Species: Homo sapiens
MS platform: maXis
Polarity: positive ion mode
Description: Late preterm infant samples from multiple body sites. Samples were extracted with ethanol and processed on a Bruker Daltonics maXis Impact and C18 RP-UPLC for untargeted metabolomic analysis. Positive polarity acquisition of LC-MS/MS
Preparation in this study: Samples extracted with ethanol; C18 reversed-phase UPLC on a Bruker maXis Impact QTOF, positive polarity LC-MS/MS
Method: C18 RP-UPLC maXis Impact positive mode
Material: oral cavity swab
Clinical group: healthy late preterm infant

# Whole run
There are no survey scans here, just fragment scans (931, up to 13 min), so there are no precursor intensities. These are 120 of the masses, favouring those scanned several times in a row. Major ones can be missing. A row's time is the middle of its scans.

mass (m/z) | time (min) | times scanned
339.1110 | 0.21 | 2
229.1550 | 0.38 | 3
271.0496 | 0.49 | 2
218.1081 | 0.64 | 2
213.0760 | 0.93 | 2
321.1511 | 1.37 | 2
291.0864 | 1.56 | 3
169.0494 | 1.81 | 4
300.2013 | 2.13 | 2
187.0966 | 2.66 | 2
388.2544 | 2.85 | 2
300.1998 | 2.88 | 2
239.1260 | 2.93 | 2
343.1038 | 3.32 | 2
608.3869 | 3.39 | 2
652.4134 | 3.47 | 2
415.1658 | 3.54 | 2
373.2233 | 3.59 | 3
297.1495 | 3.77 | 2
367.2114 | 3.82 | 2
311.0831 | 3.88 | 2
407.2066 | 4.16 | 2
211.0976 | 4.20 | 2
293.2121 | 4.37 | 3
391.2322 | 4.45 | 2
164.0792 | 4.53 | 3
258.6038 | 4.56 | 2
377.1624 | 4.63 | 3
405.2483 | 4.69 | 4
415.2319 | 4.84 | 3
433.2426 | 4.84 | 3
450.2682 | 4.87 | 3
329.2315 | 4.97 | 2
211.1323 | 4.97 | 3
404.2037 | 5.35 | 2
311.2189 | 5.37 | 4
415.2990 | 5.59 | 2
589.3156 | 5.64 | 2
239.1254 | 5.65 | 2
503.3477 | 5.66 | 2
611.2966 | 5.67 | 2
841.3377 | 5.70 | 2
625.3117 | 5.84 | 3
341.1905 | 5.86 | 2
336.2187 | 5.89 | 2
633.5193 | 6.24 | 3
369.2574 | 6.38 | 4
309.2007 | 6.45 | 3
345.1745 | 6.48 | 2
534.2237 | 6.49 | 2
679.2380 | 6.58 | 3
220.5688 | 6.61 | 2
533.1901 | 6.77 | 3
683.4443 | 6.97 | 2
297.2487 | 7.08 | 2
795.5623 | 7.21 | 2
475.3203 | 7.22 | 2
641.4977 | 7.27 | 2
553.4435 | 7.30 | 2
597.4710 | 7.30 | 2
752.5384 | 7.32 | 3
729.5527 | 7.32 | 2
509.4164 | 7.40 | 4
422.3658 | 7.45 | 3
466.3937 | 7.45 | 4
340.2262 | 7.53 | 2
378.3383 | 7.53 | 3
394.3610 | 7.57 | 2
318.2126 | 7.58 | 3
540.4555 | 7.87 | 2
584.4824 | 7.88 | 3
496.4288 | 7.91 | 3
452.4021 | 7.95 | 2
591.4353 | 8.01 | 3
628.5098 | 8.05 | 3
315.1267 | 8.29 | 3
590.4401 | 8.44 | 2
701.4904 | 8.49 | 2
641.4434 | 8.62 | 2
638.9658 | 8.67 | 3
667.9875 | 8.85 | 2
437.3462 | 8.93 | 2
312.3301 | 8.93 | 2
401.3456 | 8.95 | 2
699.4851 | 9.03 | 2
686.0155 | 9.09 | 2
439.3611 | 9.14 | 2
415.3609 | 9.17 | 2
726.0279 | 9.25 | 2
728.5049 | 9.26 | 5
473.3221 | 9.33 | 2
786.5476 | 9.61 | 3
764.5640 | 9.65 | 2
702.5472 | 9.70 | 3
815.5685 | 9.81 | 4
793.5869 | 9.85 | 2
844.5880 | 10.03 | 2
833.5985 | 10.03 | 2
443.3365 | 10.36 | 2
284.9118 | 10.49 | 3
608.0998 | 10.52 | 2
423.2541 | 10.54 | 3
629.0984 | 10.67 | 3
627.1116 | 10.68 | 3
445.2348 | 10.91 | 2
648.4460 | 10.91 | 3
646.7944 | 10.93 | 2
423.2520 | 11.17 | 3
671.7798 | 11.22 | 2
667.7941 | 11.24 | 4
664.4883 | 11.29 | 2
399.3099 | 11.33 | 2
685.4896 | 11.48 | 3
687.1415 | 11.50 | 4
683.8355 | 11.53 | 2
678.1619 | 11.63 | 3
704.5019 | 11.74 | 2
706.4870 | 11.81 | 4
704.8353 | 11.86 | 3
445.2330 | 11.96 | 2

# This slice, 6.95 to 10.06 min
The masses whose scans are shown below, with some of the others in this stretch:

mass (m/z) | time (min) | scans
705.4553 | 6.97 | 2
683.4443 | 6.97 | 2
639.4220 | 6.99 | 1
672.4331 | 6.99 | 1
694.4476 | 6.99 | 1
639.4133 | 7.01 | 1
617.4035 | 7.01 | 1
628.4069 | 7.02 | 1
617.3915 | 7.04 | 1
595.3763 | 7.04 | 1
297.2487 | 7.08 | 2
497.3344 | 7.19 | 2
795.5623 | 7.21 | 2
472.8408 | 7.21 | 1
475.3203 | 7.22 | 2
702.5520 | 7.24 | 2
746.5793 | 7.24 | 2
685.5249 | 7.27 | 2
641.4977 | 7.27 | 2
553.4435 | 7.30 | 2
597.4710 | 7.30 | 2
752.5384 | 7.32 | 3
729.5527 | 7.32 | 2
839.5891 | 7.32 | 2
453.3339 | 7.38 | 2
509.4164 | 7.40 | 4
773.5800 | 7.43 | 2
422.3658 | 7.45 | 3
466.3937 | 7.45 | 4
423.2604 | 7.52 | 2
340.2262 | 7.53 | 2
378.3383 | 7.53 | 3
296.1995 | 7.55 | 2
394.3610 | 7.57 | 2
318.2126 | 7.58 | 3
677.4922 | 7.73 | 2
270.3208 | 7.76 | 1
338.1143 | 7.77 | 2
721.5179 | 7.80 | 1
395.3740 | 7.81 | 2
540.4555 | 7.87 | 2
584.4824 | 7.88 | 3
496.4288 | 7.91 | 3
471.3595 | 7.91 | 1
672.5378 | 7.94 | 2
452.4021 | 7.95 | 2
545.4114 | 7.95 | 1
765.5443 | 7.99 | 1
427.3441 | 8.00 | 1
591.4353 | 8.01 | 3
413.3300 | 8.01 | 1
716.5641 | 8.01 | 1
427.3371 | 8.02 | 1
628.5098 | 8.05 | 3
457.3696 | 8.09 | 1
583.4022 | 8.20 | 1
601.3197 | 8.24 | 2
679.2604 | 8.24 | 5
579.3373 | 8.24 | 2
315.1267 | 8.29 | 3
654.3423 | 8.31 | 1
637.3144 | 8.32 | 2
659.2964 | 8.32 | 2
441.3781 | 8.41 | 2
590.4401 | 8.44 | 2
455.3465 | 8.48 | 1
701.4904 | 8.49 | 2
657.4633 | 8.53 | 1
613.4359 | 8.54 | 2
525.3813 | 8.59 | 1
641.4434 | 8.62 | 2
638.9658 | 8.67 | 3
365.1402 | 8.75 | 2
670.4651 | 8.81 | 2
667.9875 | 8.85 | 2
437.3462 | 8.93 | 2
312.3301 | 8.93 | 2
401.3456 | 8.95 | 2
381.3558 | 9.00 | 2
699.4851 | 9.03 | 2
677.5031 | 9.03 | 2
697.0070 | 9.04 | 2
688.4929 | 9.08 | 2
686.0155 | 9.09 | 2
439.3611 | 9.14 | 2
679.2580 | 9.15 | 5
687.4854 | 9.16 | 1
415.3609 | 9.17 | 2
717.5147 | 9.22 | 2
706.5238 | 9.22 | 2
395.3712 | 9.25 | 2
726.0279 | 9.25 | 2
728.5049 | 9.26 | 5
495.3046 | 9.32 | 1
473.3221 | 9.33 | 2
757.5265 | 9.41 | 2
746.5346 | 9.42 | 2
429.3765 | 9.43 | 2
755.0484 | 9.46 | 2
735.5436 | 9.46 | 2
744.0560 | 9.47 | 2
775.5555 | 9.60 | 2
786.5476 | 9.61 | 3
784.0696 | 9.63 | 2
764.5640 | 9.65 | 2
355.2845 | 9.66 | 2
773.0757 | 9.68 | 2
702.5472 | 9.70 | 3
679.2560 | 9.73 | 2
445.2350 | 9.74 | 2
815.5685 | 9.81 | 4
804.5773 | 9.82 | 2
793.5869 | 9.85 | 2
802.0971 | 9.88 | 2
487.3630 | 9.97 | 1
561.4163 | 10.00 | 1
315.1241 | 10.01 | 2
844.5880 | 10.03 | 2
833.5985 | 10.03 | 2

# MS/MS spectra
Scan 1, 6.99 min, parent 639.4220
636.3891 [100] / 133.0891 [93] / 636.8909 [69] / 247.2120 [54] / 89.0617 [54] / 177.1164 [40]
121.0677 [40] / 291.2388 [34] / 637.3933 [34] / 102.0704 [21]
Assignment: No confident formula. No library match.

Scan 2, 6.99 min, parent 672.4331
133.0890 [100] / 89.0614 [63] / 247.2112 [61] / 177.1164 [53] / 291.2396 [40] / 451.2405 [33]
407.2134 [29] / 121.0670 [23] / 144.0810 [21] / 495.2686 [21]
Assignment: By mass alone: 89.0614 C4H9O2+. No confident formula. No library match.

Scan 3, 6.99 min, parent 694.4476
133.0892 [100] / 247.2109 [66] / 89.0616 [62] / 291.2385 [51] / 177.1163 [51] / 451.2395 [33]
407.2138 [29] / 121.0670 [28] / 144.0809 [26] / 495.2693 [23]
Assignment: By mass alone: 89.0616 C4H9O2+. No confident formula. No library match.

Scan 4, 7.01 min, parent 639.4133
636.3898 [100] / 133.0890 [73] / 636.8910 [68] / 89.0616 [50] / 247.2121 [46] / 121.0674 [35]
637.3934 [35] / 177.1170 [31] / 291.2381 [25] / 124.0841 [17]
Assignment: Best ion formula, uncertain: C33H60NaO10+. A better scan would help confirm this.

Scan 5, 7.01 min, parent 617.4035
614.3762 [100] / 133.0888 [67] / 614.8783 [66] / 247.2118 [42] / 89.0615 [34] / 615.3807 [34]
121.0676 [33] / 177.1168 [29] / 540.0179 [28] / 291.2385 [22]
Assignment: By mass alone: 89.0615 C4H9O2+. No confident formula. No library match.

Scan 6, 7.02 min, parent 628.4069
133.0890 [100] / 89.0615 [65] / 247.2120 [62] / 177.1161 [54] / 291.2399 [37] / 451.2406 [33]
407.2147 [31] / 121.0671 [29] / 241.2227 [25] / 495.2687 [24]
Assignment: By mass alone: 89.0615 C4H9O2+. No confident formula. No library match.

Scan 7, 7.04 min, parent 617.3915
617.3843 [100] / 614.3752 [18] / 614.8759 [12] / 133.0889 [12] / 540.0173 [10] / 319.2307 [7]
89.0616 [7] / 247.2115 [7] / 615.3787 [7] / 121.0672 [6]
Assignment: By mass alone: 89.0616 C4H9O2+. No confident formula. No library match.

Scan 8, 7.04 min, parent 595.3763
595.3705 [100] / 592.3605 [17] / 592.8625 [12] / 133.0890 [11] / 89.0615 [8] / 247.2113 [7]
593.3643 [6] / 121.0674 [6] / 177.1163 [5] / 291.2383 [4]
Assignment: By mass alone: 89.0615 C4H9O2+. No confident formula. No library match.

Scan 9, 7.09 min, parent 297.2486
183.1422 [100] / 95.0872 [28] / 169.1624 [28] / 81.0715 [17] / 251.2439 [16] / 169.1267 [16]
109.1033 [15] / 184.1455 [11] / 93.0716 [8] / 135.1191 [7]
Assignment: Neutral losses: CH2O2 to 251.2439. By mass alone: 95.0872 C7H11+, 93.0716 C7H9+, 81.0715 C6H9+. No confident formula. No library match.

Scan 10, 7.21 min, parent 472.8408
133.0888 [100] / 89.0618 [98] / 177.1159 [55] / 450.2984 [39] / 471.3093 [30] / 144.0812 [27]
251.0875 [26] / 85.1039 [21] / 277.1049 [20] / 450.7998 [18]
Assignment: No confident formula. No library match.

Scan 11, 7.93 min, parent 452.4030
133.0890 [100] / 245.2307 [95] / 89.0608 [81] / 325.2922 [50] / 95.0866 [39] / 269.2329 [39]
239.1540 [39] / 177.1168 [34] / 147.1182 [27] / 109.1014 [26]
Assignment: By mass alone: 95.0866 C7H11+, 89.0608 C4H9O2+. No confident formula. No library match.

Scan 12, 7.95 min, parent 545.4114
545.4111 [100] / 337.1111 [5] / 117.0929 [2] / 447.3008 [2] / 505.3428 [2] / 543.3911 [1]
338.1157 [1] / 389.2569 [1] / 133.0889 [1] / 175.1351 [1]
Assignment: By mass alone: 117.0929 C6H13O2+. No confident formula. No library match.

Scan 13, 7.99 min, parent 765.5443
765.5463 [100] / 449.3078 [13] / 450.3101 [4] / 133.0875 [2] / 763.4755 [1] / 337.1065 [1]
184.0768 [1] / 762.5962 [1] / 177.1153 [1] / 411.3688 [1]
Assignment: Best ion formula, uncertain: C42H79NaO8P+. This ion alone may not settle the call.

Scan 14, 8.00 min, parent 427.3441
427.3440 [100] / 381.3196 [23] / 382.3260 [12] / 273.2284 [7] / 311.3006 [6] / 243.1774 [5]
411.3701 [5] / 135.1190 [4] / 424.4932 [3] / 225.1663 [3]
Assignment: No confident formula. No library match.

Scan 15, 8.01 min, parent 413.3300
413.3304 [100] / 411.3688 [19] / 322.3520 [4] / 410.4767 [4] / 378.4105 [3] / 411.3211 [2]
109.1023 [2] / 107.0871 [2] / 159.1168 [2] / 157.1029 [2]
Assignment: By mass alone: 109.1023 C8H13+, 107.0871 C8H11+. No confident formula. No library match.

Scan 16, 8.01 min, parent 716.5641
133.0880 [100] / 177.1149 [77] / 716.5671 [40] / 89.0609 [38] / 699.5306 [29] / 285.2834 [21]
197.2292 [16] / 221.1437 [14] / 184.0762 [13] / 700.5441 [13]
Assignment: By mass alone: 89.0609 C4H9O2+. Tentative formulas, best first: C40H78NO9+ 0.22. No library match.

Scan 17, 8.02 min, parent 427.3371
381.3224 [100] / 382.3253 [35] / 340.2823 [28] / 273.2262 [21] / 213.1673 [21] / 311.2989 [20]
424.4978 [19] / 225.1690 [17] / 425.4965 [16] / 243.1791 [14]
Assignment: No confident formula. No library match.

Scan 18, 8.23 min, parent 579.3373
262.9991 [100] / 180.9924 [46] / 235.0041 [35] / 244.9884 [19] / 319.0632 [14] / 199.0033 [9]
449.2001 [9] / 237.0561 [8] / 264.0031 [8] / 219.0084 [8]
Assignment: Best ion formula, uncertain: C28H52O10P+. A better scan would help confirm this.

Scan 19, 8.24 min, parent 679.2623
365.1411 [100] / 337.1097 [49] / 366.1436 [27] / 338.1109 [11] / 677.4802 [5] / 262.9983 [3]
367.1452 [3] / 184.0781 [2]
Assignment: Tentative formulas, best first: C33H43O15+ 0.33. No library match.

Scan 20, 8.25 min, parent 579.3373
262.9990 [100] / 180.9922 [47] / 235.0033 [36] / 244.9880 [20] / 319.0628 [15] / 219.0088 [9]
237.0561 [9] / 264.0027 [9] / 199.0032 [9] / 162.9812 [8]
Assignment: Best ion formula, uncertain: C28H52O10P+. A better scan would help confirm this.

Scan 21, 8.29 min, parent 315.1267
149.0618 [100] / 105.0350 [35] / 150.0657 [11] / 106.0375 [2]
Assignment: Best ion formula, uncertain: C18H19O5+. Much of the strong signal is not assigned to this ion.

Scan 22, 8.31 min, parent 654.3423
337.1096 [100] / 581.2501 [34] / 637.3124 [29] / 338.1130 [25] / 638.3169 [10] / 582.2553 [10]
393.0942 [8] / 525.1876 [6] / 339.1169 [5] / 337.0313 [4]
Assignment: Neutral losses: NH3 to 637.3124. Tentative formulas, best first: C40H48NO7+ 0.20; C33H52NO12+ 0.09. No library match.

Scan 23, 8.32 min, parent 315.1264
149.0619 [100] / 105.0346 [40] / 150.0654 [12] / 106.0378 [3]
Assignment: Best ion formula, uncertain: C18H19O5+. Much of the strong signal is not assigned to this ion.

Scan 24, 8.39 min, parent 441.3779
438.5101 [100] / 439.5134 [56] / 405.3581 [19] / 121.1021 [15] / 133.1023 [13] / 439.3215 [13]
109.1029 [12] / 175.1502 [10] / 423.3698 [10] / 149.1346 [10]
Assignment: Neutral losses: H2O to 423.3698, 2 H2O to 405.3581. Ion formula C30H49O2+; adduct and structure open. A better scan would help confirm this. Much of the strong signal is not assigned to this ion.

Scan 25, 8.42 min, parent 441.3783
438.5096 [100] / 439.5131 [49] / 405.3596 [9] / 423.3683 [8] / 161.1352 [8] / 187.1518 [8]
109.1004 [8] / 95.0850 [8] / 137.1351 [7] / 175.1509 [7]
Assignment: Ion formula C30H49O2+; adduct and structure open. A better scan would help confirm this. Much of the strong signal is not assigned to this ion.

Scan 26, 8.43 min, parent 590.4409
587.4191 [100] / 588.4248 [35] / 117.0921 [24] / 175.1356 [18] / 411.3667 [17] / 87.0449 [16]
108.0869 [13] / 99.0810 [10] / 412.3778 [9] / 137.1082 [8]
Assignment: By mass alone: 137.1082 C8H13N2+, 87.0449 C4H7O2+. No confident formula. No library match.

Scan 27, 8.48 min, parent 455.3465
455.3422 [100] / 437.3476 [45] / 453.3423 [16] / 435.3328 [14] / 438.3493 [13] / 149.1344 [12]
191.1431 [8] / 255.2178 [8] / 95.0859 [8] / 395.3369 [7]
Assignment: By mass alone: 149.1344 C11H17+. No confident formula. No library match.

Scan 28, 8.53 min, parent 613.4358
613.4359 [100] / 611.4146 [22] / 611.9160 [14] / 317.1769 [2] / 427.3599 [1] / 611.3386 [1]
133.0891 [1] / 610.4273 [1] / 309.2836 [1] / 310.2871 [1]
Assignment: Best ion formula, uncertain: C32H62NaO9+. This ion alone may not settle the call.

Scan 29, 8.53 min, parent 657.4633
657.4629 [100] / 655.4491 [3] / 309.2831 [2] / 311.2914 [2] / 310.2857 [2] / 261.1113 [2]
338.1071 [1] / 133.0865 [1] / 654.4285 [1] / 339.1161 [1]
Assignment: Best ion formula, uncertain: C34H66NaO10+. A better scan would help confirm this.

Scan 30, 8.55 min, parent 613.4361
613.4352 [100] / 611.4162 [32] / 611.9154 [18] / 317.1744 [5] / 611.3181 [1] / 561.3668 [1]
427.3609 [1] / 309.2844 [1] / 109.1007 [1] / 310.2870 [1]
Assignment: Ion formula C32H62NaO9+; adduct and structure open. This ion alone may not settle the call.

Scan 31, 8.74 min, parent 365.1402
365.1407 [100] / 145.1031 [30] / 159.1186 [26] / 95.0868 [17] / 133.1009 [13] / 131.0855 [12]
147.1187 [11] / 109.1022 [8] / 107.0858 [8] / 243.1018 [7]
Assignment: Best ion formula, uncertain: C22H21O5+. (p = 0.64)

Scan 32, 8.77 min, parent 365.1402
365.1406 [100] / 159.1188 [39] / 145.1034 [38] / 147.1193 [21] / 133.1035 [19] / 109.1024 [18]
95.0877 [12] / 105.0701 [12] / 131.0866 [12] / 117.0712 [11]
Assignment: Best ion formula, uncertain: C20H22NaO5+. A better scan would help confirm this.

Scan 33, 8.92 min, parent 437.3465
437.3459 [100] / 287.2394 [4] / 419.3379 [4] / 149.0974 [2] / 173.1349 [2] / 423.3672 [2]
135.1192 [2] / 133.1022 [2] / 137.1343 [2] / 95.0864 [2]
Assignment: Neutral losses: H2O to 419.3379. Ion formula C30H45O2+; adduct and structure open. A better scan would help confirm this. (p = 0.98).
Chance of each structure for C30H44O2 [M+H]+: CC1CCC2(C)CCC3(C)C(=CC(=O)C4C5(C)C=CC(=O)C(C)(C)C5CCC43C)C2C1C (in silico) 5%; CC1(C)CCC2(C)CCC3(C)C(=CC(=O)C4C5(C)C=CC(=O)C(C)(C)C5CCC43C)C2C1 (in silico) 5%; something else 90%

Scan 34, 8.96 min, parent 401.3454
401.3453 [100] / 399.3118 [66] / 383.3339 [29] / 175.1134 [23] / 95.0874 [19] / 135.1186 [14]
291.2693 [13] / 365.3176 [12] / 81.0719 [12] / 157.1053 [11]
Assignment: Neutral losses: H2O to 383.3339. Ion formula C27H45O2+; adduct and structure open. A better scan would help confirm this. (p = 0.98)

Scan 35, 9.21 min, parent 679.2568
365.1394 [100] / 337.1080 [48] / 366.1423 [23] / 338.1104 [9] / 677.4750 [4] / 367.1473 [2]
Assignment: Tentative formulas, best first: C33H43O15+ 0.34. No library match.

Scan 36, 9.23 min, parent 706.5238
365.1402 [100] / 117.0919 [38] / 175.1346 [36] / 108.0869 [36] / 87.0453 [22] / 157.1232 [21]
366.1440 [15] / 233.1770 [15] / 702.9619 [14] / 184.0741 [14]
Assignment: By mass alone: 87.0453 C4H7O2+. No confident formula. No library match.

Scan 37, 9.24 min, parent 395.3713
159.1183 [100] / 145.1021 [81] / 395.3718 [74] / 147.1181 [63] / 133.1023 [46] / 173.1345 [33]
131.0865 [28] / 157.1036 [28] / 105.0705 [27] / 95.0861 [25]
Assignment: Likely formula C29H50O2 ([M+H-2H2O]+, ion C29H47+). (p = 0.90)

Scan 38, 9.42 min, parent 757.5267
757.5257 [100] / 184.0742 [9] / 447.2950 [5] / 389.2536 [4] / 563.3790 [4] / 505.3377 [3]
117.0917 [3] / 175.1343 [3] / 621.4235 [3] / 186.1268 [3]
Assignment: Best ion formula, uncertain: C42H75N2NaO6P+. This ion alone may not settle the call. (p = 0.87)

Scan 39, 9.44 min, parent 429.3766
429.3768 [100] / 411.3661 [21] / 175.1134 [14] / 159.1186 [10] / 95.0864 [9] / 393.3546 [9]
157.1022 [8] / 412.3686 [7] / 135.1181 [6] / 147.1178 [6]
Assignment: Neutral losses: H2O to 411.3661, 2 H2O to 393.3546. Likely formula C29H48O2 ([M+H]+, ion C29H49O2+). (p = 0.90).
Chance of each structure for C29H48O2 [M+H]+: CCC(CCC(C)C1CCC2C3C(=O)C=C4CC(O)CCC4(C)C3CCC12C)C(C)C 30%; CCC(CCC(C)C1CCC2C3C(C=O)=C4CC(O)CCC4(C)C3CCC12C)C(C)C 8%; Stigmastane-3,6-dione, CCC(CCC(C)C1CCC2C3CC(=O)C4CC(=O)CCC4(C)C3CCC12C)C(C)C 5%; CCC(CCC(C)C1CCC2C3C(=O)C(=O)C4CCCCC4(C)C3CCC12C)C(C)C 3%; something else 54%

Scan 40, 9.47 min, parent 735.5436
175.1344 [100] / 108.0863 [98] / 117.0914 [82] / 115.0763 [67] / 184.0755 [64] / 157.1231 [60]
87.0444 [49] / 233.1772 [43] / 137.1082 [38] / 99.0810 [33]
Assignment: Best ion formula, uncertain: C42H76N2O6P+. A better scan would help confirm this. (p = 0.85)

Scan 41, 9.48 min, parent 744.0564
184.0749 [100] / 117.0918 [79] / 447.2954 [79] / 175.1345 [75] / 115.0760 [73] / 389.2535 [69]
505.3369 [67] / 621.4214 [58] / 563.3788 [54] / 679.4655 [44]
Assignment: No confident formula. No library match.

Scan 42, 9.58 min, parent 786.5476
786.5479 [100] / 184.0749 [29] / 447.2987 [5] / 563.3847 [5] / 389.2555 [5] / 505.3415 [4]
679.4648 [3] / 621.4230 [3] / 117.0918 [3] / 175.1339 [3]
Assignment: Best ion formula, uncertain: C44H78NNaO7P+. This ion alone may not settle the call. (p = 0.71)

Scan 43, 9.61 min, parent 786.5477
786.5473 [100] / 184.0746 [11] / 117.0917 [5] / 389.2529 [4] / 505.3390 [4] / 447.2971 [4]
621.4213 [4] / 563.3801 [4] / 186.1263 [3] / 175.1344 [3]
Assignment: Best ion formula, uncertain: C44H78NNaO7P+. This ion alone may not settle the call. (p = 0.76)

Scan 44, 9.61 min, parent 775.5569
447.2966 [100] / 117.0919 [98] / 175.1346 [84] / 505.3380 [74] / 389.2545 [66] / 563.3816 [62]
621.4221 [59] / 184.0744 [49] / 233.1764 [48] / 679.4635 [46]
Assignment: No confident formula. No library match.

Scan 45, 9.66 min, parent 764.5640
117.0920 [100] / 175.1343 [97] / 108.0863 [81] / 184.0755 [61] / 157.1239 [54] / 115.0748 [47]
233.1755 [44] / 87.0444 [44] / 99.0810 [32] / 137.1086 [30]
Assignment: ether phosphatidylcholine; PC O-36:6; C44H78NO7P; [M+H]+.

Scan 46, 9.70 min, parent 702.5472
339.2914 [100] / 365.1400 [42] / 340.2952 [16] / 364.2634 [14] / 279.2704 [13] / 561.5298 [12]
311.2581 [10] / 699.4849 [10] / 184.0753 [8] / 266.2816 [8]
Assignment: Neutral losses: C2H8NO4P to 561.5298. Ion formula C39H77NO7P+; adduct and structure open. A better scan would help confirm this. (p = 0.91)

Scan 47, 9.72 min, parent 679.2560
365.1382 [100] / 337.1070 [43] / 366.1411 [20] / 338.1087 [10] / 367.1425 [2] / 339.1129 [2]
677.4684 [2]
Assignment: Tentative formulas, best first: C40H39O10+ 0.19. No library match.

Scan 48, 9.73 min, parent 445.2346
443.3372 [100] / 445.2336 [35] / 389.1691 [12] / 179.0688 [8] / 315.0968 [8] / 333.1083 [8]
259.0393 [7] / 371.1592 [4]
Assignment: Neutral losses: C4H8 to 389.1691. Best ion formula, uncertain: C20H39NaO7P+. Much of the strong signal is not assigned to this ion.

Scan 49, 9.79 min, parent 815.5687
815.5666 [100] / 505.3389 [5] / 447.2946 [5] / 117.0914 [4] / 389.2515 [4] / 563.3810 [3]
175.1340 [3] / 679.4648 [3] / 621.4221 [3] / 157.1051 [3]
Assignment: No confident formula. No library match.

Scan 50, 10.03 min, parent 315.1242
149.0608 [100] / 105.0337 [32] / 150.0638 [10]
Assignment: Likely Diethylene glycol dibenzoate, O=C(OCCOCCOC(=O)c1ccccc1)c1ccccc1 or a close isomer (C18H18O5, [M+H]+). (p = 0.89).
Chance of each structure for C18H18O5 [M+H]+: Diethylene glycol dibenzoate, O=C(OCCOCCOC(=O)c1ccccc1)c1ccccc1 45%; something else 55%

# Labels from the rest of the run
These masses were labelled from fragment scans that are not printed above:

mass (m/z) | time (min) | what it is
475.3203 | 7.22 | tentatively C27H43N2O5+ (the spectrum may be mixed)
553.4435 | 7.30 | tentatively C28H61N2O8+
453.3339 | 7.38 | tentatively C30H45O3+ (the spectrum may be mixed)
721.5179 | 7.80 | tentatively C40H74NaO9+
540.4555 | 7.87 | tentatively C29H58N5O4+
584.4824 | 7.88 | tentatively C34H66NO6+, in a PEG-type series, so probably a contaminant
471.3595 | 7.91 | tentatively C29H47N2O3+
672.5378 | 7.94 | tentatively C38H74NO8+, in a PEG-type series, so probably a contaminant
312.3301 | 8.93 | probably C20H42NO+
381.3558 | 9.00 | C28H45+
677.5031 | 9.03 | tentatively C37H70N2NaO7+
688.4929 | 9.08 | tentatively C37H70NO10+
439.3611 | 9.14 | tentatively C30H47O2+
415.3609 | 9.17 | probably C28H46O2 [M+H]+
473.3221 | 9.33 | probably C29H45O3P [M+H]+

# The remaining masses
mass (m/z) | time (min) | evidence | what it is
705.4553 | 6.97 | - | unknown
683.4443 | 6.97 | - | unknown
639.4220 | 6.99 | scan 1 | unknown
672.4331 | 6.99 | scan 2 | unknown
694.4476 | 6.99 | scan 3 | unknown
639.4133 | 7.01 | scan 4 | tentatively C33H60NaO10+
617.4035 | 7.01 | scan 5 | unknown
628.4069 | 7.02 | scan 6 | unknown
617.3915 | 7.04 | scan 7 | unknown
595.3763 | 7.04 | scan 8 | unknown
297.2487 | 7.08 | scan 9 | unknown
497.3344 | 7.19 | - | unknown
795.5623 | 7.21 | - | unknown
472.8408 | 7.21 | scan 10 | unknown
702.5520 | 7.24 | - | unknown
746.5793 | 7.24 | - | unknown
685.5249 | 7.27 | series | likely an ethoxylated polymer, one of a series 44.026 Da apart in neutral mass
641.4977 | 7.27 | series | likely an ethoxylated polymer, one of a series 44.026 Da apart in neutral mass
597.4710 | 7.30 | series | likely an ethoxylated polymer, one of a series 44.026 Da apart in neutral mass
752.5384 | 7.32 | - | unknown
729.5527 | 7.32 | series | likely an ethoxylated polymer, one of a series 44.026 Da apart in neutral mass
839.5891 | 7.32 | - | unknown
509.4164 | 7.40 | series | likely an ethoxylated polymer, one of a series 44.026 Da apart in neutral mass
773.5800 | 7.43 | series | likely an ethoxylated polymer, one of a series 44.026 Da apart in neutral mass
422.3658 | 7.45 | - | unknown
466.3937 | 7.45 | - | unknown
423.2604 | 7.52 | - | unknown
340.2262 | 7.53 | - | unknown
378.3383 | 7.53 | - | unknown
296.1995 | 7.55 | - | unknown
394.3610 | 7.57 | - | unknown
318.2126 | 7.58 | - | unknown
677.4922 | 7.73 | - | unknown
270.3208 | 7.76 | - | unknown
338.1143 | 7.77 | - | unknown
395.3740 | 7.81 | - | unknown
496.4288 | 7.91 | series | likely an ethoxylated polymer, one of a series 44.026 Da apart in neutral mass
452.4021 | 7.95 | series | likely an ethoxylated polymer, one of a series 44.026 Da apart in neutral mass
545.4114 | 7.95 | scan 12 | unknown
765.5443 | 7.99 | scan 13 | tentatively C42H79NaO8P+
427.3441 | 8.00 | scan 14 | unknown
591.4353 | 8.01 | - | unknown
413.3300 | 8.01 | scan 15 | unknown
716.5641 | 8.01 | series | likely an ethoxylated polymer, one of a series 44.026 Da apart in neutral mass
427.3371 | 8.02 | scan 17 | unknown
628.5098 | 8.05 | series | likely an ethoxylated polymer, one of a series 44.026 Da apart in neutral mass
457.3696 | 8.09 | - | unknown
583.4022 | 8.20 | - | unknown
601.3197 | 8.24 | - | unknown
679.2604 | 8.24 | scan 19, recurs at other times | unknown (perhaps background, or a peak's tail)
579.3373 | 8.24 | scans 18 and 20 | tentatively C28H52O10P+
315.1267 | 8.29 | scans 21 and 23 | tentatively C18H19O5+ (the spectrum may be mixed)
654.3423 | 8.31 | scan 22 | unknown
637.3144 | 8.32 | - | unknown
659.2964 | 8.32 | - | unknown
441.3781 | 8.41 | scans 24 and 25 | probably C30H49O2+ (the spectrum may be mixed)
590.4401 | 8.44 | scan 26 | unknown
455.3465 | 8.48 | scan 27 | unknown
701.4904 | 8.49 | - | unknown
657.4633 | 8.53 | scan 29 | tentatively C34H66NaO10+
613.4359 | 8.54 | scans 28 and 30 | tentatively C32H62NaO9+
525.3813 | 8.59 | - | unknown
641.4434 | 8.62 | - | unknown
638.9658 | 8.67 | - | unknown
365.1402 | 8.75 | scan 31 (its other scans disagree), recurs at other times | tentatively C22H21O5+ (perhaps background, or a peak's tail)
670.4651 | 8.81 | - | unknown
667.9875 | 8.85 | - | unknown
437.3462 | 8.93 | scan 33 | probably C30H45O2+
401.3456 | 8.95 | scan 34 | probably C27H45O2+
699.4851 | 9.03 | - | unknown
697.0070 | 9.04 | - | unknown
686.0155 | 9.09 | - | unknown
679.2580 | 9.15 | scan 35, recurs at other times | unknown (perhaps background, or a peak's tail)
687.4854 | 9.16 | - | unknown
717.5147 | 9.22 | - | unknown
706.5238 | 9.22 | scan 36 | unknown
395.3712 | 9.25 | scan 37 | probably C29H50O2 [M+H-2H2O]+
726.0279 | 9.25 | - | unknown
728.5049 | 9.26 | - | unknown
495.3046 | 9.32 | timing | probably [M+Na]+ of the molecule that gives 473.3221 (C29H45O3P)
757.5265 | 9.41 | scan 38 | tentatively C42H75N2NaO6P+
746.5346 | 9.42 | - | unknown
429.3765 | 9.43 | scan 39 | probably C29H48O2 [M+H]+
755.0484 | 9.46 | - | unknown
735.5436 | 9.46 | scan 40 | tentatively C42H76N2O6P+
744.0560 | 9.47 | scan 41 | unknown
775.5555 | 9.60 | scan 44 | unknown
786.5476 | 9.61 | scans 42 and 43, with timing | probably [M+Na]+ of the molecule that gives 764.5640 (PC O-36:6)
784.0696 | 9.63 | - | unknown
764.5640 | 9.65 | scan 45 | PC O-36:6, C44H78NO7P [M+H]+
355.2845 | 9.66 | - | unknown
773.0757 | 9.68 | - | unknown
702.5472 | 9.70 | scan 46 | probably C39H77NO7P+
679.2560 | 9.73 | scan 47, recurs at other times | unknown (perhaps background, or a peak's tail)
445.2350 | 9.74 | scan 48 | tentatively C20H39NaO7P+ (the spectrum may be mixed)
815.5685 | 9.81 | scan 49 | unknown
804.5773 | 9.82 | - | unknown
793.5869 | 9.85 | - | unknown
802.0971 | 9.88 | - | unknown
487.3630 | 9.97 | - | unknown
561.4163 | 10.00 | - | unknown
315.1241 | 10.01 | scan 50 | likely Diethylene glycol dibenzoate or an isomer, C18H18O5 [M+H]+, usually a lab contaminant
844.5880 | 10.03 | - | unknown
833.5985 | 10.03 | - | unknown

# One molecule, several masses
- At 9.33 min, 2 masses probably come from one molecule, C29H45O3P: 473.3221 [M+H]+ and 495.3046 [M+Na]+.
- At 9.65 min, 2 masses probably come from one molecule, PC O-36:6 (C44H78NO7P): 764.5640 [M+H]+ and 786.5476 [M+Na]+.